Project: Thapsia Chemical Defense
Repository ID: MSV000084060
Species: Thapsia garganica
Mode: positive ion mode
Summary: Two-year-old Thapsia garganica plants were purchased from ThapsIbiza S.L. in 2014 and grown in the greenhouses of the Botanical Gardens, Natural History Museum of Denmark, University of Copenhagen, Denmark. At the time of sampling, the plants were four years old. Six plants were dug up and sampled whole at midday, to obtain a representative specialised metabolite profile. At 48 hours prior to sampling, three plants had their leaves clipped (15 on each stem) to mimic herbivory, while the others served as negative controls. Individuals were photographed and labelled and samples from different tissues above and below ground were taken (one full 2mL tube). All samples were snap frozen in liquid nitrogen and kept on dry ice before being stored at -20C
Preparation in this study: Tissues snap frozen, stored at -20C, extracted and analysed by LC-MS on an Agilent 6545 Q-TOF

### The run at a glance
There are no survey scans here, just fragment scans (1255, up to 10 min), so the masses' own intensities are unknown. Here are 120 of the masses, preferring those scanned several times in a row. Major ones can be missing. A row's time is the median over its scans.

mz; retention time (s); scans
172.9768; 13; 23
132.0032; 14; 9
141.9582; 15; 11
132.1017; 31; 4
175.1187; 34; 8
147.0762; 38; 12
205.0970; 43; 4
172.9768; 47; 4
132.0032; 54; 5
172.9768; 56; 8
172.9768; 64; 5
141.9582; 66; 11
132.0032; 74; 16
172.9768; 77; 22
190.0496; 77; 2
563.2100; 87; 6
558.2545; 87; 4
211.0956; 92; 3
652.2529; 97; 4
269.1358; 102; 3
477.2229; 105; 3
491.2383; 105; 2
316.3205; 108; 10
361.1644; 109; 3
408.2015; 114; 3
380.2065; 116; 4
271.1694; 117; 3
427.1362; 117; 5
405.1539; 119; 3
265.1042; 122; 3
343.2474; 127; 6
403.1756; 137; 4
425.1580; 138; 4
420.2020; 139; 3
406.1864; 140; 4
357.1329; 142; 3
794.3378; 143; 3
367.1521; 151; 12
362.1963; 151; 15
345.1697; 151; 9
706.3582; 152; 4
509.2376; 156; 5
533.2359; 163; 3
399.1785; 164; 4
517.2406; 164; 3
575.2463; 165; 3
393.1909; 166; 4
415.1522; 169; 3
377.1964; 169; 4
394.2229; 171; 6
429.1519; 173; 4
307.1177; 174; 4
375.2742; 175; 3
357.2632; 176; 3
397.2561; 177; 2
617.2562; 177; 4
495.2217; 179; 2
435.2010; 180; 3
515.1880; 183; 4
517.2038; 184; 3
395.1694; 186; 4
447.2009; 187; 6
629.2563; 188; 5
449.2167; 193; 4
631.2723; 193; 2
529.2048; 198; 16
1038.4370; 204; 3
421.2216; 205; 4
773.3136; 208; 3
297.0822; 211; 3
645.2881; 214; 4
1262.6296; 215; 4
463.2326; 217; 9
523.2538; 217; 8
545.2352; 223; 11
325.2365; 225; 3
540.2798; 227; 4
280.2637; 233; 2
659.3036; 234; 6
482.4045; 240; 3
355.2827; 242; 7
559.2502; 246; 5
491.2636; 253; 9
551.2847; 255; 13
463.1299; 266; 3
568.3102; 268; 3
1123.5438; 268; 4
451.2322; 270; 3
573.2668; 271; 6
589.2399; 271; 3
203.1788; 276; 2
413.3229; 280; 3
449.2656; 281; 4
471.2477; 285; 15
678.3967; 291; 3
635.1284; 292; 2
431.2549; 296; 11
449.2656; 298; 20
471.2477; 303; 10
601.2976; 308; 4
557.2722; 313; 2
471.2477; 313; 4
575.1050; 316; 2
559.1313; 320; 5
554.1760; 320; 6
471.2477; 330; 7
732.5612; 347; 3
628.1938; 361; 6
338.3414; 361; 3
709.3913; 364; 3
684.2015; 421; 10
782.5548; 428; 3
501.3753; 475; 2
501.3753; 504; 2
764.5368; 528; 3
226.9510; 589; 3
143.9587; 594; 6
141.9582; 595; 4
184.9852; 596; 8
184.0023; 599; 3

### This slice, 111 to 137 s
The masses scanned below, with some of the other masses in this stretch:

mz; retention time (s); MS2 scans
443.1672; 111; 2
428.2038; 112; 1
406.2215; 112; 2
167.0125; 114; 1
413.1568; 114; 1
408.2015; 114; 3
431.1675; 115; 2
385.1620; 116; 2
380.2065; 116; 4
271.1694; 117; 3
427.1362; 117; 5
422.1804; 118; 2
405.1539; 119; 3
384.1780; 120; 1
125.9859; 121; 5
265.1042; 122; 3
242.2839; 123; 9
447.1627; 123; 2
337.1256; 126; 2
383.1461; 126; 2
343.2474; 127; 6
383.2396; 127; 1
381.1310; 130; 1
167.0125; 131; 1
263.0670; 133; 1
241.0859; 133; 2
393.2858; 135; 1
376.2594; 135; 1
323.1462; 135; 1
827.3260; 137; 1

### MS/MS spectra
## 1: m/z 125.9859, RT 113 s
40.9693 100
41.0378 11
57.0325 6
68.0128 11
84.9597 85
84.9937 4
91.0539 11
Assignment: Reads as inorganic or metal-containing ion. This scan alone may not settle the call. (p = 0.71)

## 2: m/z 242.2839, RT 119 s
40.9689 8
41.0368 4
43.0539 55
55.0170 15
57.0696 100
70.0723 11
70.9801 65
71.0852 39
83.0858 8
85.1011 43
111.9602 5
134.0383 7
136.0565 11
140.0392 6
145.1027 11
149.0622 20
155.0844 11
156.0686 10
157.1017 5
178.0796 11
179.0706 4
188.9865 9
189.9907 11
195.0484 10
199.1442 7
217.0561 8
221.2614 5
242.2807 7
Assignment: Ion formula C16H36N+; adduct and structure open. (p = 1.00).
Peak formulas, by exact mass:
  43.0539 C3H7+
  57.0696 C4H9+
  71.0852 C5H11+
  83.0858 C6H11+
  85.1011 C6H13+
  242.2807 C16H36N+ (precursor)

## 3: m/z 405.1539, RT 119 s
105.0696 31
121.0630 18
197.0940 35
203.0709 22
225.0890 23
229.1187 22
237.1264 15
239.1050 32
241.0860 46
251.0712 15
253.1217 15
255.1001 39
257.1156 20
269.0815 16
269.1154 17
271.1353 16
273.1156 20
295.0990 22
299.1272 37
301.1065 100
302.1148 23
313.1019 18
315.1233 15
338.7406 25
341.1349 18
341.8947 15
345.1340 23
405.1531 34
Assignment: Tentative composition C21H25O8+. (p = 0.83).
Peak formulas, by exact mass:
  105.0696 C8H9+
  197.0940 C14H13O+
  203.0709 C12H11O3+
  225.0890 C15H13O2+
  237.1264 C17H17O+
  239.1050 C16H15O2+
  241.0860 C15H13O3+
  253.1217 C17H17O2+
  255.1001 C16H15O3+
  257.1156 C16H17O3+
  269.0815 C16H13O4+
  269.1154 C17H17O3+
  299.1272 C18H19O4+
  301.1065 C17H17O5+
  302.1148 C17H18O5+•
  315.1233 C18H19O5+ (C3H6O3 lost)
  341.1349 C20H21O5+ (CH2O2 + H2O lost)
  345.1340 C19H21O6+ (C2H4O2 lost)
  405.1531 C21H25O8+ (precursor)

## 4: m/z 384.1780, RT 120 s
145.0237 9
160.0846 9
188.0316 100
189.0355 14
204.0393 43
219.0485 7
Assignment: Ion C20H27NNaO5+, likely [M+Na]+ of C20H27NO5; structure open. Another ion of the same compound would help confirm this. (p = 0.74).
Peak formulas, by exact mass:
  188.0316 C8H7NNaO3+
  204.0393 C9H9NaO4+•

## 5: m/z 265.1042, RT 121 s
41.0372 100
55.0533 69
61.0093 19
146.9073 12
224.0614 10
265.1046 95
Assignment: Tentative composition C12H18NaO5+. This scan alone may not settle the call.

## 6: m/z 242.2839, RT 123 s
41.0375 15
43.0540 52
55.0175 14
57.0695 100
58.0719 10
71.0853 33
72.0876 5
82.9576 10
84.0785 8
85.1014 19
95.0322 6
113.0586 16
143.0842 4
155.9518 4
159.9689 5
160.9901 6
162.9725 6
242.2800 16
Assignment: Ion formula C16H36N+; adduct and structure open. (p = 0.98). Likely class: Organonitrogen compounds. This scan alone may not settle the call.
Peak formulas, by exact mass:
  41.0375 C3H5+
  43.0540 C3H7+
  57.0695 C4H9+
  71.0853 C5H11+
  85.1014 C6H13+

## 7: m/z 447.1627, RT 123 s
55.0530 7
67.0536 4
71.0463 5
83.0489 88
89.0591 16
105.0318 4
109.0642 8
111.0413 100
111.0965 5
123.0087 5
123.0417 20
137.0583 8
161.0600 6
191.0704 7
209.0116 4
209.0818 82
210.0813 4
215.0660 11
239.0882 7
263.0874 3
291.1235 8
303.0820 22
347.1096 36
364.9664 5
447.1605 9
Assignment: Ion C21H28NaO9+, likely [M+Na]+ of C21H28O9; structure open. (p = 0.87).
Peak formulas, by exact mass:
  55.0530 C4H7+
  67.0536 C5H7+
  83.0489 C5H7O+
  89.0591 C4H9O2+
  105.0318 C5H6NaO+
  109.0642 C7H9O+
  111.0413 C4H8NaO2+
  123.0417 C5H8NaO2+
  137.0583 C8H9O2+
  161.0600 C10H9O2+
  191.0704 C11H11O3+
  215.0660 C11H12NaO3+
  239.0882 C10H16NaO5+
  291.1235 C16H19O5+
  303.0820 C14H16NaO6+
  447.1605 C21H28NaO9+ (precursor)
Structure candidates for C21H28O9 [M+Na]+, most likely first:
  16% CC=C(C)C(=O)OC(c1cc(OC)c2c(c1)OCO2)C(C)OC(=O)C(C)(O)C(C)O (in silico)
  84% not listed

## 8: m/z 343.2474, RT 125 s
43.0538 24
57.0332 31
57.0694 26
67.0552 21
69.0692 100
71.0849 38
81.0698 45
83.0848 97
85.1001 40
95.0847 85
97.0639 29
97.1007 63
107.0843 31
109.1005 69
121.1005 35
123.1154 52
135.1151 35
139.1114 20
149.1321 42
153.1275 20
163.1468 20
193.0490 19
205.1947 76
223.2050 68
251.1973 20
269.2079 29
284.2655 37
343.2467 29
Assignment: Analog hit: MG 16:1 | [M+H-H2O]+ | delta +31.9898 | +O2. Ion formula C19H35O5+. The formula is firmer than the structure.
Peak formulas, by exact mass:
  57.0332 C3H5O+
  57.0694 C4H9+
  67.0552 C5H7+
  69.0692 C5H9+
  71.0849 C5H11+
  81.0698 C6H9+
  83.0848 C6H11+
  85.1001 C6H13+
  95.0847 C7H11+
  97.0639 C6H9O+
  97.1007 C7H13+
  107.0843 C8H11+
  109.1005 C8H13+
  121.1005 C9H13+
  123.1154 C9H15+
  139.1114 C9H15O+
  149.1321 C11H17+
  153.1275 C10H17O+
  163.1468 C12H19+
  343.2467 C19H35O5+ (precursor)

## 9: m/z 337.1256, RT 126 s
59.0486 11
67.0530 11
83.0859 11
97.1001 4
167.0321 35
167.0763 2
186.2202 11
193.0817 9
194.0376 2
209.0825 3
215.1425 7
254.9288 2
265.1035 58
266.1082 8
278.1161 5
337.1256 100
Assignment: Ion C15H22NaO7+, likely [M+Na]+ of C15H22O7; structure open. This scan alone may not settle the call. (p = 0.90).
Peak formulas, by exact mass:
  59.0486 C3H7O+
  67.0530 C5H7+
  83.0859 C6H11+
  97.1001 C7H13+
  193.0817 C9H14NaO3+
  265.1035 C12H18NaO5+ (C3H4O2 lost)
  337.1256 C15H22NaO7+ (precursor)

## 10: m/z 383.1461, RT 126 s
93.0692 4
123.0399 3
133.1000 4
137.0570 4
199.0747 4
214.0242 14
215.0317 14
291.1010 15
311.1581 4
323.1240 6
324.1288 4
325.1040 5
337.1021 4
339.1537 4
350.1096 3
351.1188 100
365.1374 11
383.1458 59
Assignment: Ion C20H24NaO6+, likely [M+Na]+ of C20H24O6; structure open. (p = 0.92).
Peak formulas, by exact mass:
  137.0570 C6H10NaO2+
  199.0747 C13H11O2+
  291.1010 C19H15O3+
  323.1240 C18H20NaO4+ (C2H4O2 lost)
  339.1537 C19H24NaO4+ (CO2 lost)
  351.1188 C19H20NaO5+ (CH4O lost)
  365.1374 C20H22NaO5+ (H2O lost)
  383.1458 C20H24NaO6+ (precursor)

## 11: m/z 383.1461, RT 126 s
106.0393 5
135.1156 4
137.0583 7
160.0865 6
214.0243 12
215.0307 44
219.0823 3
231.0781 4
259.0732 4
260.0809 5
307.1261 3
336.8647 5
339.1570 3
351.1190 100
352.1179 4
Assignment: Ion C20H24NaO6+, likely [M+Na]+ of C20H24O6; structure open. (p = 0.93).
Peak formulas, by exact mass:
  135.1156 C10H15+
  137.0583 C8H9O2+
  215.0307 C10H8NaO4+
  259.0732 C18H11O2+
  351.1190 C19H20NaO5+ (CH4O lost)

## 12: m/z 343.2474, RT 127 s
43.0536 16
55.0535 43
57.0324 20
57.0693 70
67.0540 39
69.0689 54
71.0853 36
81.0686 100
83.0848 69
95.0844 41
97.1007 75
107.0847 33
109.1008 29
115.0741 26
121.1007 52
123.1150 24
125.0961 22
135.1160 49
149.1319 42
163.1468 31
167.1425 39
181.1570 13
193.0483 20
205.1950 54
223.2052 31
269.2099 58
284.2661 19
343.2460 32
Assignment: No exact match. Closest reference: MG 16:1 ([M+H-H2O]+ 311.2581), shifted by +31.9898 (+O2). Ion formula C19H35O5+. Likely change: two more oxygens. The formula is firmer than the structure.
Peak formulas, by exact mass:
  55.0535 C4H7+
  57.0324 C3H5O+
  57.0693 C4H9+
  67.0540 C5H7+
  69.0689 C5H9+
  71.0853 C5H11+
  81.0686 C6H9+
  83.0848 C6H11+
  95.0844 C7H11+
  97.1007 C7H13+
  107.0847 C8H11+
  109.1008 C8H13+
  115.0741 C6H11O2+
  121.1007 C9H13+
  125.0961 C8H13O+
  135.1160 C10H15+
  149.1319 C11H17+
  163.1468 C12H19+
  167.1425 C11H19O+
  181.1570 C12H21O+
  269.2099 C16H29O3+ (C3H6O2 lost)
  343.2460 C19H35O5+ (precursor)

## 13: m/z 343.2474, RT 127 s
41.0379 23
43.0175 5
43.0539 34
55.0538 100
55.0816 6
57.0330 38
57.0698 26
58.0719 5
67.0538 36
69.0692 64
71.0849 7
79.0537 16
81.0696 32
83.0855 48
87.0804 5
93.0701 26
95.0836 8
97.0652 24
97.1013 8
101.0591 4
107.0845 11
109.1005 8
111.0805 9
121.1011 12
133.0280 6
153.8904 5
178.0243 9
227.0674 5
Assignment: Ion C19H35O5+, likely [M+H]+ of C19H34O5; structure open. This scan alone may not settle the call. (p = 0.83).
Peak formulas, by exact mass:
  41.0379 C3H5+
  43.0175 C2H3O+
  43.0539 C3H7+
  55.0538 C4H7+
  57.0330 C3H5O+
  57.0698 C4H9+
  67.0538 C5H7+
  69.0692 C5H9+
  71.0849 C5H11+
  79.0537 C6H7+
  81.0696 C6H9+
  83.0855 C6H11+
  87.0804 C5H11O+
  93.0701 C7H9+
  97.0652 C6H9O+
  97.1013 C7H13+
  101.0591 C5H9O2+
  107.0845 C8H11+
  109.1005 C8H13+
  111.0805 C7H11O+
  121.1011 C9H13+
  133.0280 C8H5O2+

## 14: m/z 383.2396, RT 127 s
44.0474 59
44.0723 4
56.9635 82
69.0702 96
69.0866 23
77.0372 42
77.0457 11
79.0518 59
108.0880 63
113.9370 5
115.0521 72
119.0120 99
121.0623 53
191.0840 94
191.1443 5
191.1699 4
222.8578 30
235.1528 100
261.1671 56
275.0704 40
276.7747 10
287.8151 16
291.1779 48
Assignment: Tentatively the lipid MG 16:1;O2 (C19H36O6, [M+Na]+). Another ion of the same compound would help confirm this. (p = 0.56).
Peak formulas, by exact mass:
  69.0702 C5H9+
  77.0372 C6H5+
  121.0623 C6H10NaO+
  235.1528 C11H23O5+
  261.1671 C13H25O5+
  291.1779 C14H27O6+ (C5H9Na lost)

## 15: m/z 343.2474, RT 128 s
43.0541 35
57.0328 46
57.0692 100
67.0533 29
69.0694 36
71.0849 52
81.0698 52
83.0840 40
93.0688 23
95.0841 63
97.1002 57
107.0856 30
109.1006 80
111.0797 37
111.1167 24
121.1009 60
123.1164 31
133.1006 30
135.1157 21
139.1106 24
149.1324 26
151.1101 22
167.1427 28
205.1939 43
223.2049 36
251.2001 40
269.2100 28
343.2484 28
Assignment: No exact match. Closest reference: MG 16:1 ([M+H-H2O]+ 311.2581), shifted by +31.9898 (+O2). That gives C19H35O5+. The formula is firmer than the structure.
Peak formulas, by exact mass:
  57.0328 C3H5O+
  57.0692 C4H9+
  67.0533 C5H7+
  69.0694 C5H9+
  71.0849 C5H11+
  81.0698 C6H9+
  93.0688 C7H9+
  95.0841 C7H11+
  97.1002 C7H13+
  107.0856 C8H11+
  109.1006 C8H13+
  111.0797 C7H11O+
  111.1167 C8H15+
  121.1009 C9H13+
  123.1164 C9H15+
  135.1157 C10H15+
  139.1106 C9H15O+
  149.1324 C11H17+
  167.1427 C11H19O+
  251.2001 C16H27O2+ (C3H8O3 lost)
  269.2100 C16H29O3+ (C3H6O2 lost)
  343.2484 C19H35O5+ (precursor)

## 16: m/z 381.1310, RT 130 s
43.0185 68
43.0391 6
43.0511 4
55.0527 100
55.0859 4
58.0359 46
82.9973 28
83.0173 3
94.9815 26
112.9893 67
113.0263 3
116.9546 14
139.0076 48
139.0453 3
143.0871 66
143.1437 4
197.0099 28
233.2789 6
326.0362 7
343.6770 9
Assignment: Tentative composition C20H22NaO6+. This scan alone may not settle the call. Some main peaks are unassigned, so the spectrum may be mixed.

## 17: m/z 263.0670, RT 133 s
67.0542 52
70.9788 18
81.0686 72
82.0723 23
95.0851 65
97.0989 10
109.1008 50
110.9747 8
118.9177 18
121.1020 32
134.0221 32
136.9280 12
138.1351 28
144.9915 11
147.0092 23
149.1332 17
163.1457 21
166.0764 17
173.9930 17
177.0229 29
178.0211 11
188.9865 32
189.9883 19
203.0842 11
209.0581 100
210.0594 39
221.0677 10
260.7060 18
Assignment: Tentative composition C15H12NaO3+. This scan alone may not settle the call. Some main peaks are unassigned, so the spectrum may be mixed.

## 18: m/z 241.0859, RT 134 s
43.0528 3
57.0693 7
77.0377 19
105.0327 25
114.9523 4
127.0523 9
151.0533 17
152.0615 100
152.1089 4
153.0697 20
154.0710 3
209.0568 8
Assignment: C15H12O3, [M+H]+: Methyl 2-benzoylbenzoate or an isomer (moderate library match). O(C)C(=O)c1ccccc1C(=O)c1ccccc1.
Peak formulas, by exact mass:
  77.0377 C6H5+
  105.0327 C7H5O+
  151.0533 C12H7+ (C3H6O3 lost)
  152.0615 C12H8+•
  153.0697 C12H9+ (C3H4O3 lost)

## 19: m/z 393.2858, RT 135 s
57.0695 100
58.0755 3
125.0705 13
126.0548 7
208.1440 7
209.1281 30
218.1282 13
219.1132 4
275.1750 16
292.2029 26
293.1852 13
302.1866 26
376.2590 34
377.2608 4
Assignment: Likely CC(C)(C)C(=O)Nc1cc(NC(=O)C(C)(C)C)cc(NC(=O)C(C)(C)C)c1 (C21H33N3O3, [M+NH4]+). (p = 0.71).
Peak formulas, by exact mass:
  57.0695 C4H9+
  125.0705 C6H9N2O+
  126.0548 C6H8NO2+
  208.1440 C11H18N3O+
  209.1281 C11H17N2O2+
  218.1282 C12H16N3O+
  275.1750 C16H23N2O2+
  293.1852 C16H25N2O3+
  302.1866 C19H26O3+•
  376.2590 C21H34N3O3+ (NH3 lost)
Structure candidates for C21H33N3O3 [M+NH4]+, most likely first:
  71% CC(C)(C)C(=O)Nc1cc(NC(=O)C(C)(C)C)cc(NC(=O)C(C)(C)C)c1
  4% CC(C)(C)C(=O)Nc1cccc(NC(=O)C(C)(C)C)c1NC(=O)C(C)(C)C
  25% not listed

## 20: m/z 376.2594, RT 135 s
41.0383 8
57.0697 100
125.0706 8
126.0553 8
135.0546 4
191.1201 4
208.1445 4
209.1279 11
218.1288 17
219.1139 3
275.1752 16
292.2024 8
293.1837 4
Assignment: Comes out with scan 19, and the two masses fit one molecule, C21H33N3O3, as [M+NH4]+ there and [M+H]+ here. Likely CC(C)(C)C(=O)Nc1cc(NC(=O)C(C)(C)C)cc(NC(=O)C(C)(C)C)c1 (C21H33N3O3, [M+H]+). (p = 0.72). Likely class: Benzene and substituted derivatives.
Peak formulas, by exact mass:
  41.0383 C3H5+
  57.0697 C4H9+
  125.0706 C6H9N2O+
  126.0553 C6H8NO2+
  209.1279 C11H17N2O2+
  218.1288 C12H16N3O+
  275.1752 C16H23N2O2+
Structure candidates for C21H33N3O3 [M+H]+, most likely first:
  72% CC(C)(C)C(=O)Nc1cc(NC(=O)C(C)(C)C)cc(NC(=O)C(C)(C)C)c1
  28% not listed

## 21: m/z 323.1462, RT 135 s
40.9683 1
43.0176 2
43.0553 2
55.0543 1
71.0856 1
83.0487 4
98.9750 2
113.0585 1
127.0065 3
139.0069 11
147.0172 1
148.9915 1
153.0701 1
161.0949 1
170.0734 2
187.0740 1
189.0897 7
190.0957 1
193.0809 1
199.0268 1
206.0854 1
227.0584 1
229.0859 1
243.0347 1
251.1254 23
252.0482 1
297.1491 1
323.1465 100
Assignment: Tentative composition C15H24NaO6+. (p = 0.57).
Peak formulas, by exact mass:
  43.0176 C2H3O+
  43.0553 C3H7+
  55.0543 C4H7+
  71.0856 C5H11+
  83.0487 C5H7O+
  113.0585 C6H9O2+
  153.0701 C12H9+
  161.0949 C11H13O+
  187.0740 C12H11O2+
  189.0897 C12H13O2+
  323.1465 C15H24NaO6+ (precursor)
Structure candidates for C15H24O6 [M+Na]+, most likely first:
  15% 2-[2-(2-prop-2-enoyloxypropoxy)propoxy]propyl prop-2-enoate, C=CC(=O)OCC(C)OCC(C)OCC(C)OC(=O)C=C
  8% C=CC(=O)OC(C)COCC(C)OCC(C)OC(=O)C=C
  77% not listed

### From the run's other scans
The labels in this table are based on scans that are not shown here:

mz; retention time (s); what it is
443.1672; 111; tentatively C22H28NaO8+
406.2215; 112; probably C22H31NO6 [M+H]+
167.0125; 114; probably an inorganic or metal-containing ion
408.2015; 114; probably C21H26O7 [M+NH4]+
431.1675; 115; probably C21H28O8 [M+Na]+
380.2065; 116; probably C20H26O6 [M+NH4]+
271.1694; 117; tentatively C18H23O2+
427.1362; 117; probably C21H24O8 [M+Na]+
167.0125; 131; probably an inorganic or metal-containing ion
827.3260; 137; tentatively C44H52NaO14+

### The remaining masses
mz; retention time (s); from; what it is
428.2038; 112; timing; probably [M+Na]+ of the molecule that gives 406.2215 (C22H31NO6)
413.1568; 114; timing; probably [M+Na]+ of the molecule that gives 408.2015 (C21H26O7)
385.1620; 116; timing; probably [M+Na]+ of the molecule that gives 380.2065 (C20H26O6)
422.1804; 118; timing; probably [M+NH4]+ of the molecule that gives 427.1362 (C21H24O8)
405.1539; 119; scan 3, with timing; probably [M+H]+ of the molecule that gives 427.1362 (C21H24O8)
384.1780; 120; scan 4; probably C20H27NO5 [M+Na]+
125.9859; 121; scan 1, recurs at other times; probably an inorganic or metal-containing ion (perhaps background, or a peak's tail)
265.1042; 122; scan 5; tentatively C12H18NaO5+
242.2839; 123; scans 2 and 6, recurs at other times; C16H36N+ (perhaps background, or a peak's tail)
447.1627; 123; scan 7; probably C21H28O9 [M+Na]+
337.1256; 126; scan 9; probably C15H22O7 [M+Na]+
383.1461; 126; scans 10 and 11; probably C20H24O6 [M+Na]+
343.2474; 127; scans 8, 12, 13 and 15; probably C19H34O5 [M+H]+
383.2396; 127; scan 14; tentatively MG 16:1;O2, C19H36O6 [M+Na]+
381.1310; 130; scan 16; tentatively C20H22NaO6+ (the spectrum may be mixed)
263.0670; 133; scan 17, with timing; probably [M+Na]+ of the molecule that gives 241.0859 (tentatively Methyl 2-benzoylbenzoate or an isomer), usually a lab contaminant
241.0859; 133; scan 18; tentatively Methyl 2-benzoylbenzoate or an isomer, C15H12O3 [M+H]+, usually a lab contaminant
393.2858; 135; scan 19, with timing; probably [M+NH4]+ of the molecule that gives 376.2594 (C21H33N3O3), usually a lab contaminant
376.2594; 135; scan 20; likely CC(C)(C)C(=O)Nc1cc(NC(=O)C(C)(C)C)cc(NC(=O)C(C)(C)C)c1, C21H33N3O3 [M+H]+, usually a lab contaminant
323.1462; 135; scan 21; tentatively C15H24NaO6+

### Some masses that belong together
- At 112 s, 2 masses probably come from one molecule, C22H31NO6: 406.2215 [M+H]+ and 428.2038 [M+Na]+.
- At 114 s, 2 masses probably come from one molecule, C21H26O7: 408.2015 [M+NH4]+ and 413.1568 [M+Na]+.
- At 116 s, 2 masses probably come from one molecule, C20H26O6: 380.2065 [M+NH4]+ and 385.1620 [M+Na]+.
- At 117 s, 3 masses probably come from one molecule, C21H24O8: 427.1362 [M+Na]+, 405.1539 [M+H]+ and 422.1804 [M+NH4]+.
- At 133 s, 2 masses probably come from one molecule, tentatively Methyl 2-benzoylbenzoate or an isomer (C15H12O3), usually a lab contaminant: 241.0859 [M+H]+ and 263.0670 [M+Na]+.
- At 135 s, 2 masses probably come from one molecule, likely CC(C)(C)C(=O)Nc1cc(NC(=O)C(C)(C)C)cc(NC(=O)C(C)(C)C)c1 (C21H33N3O3), usually a lab contaminant: 376.2594 [M+H]+ and 393.2858 [M+NH4]+.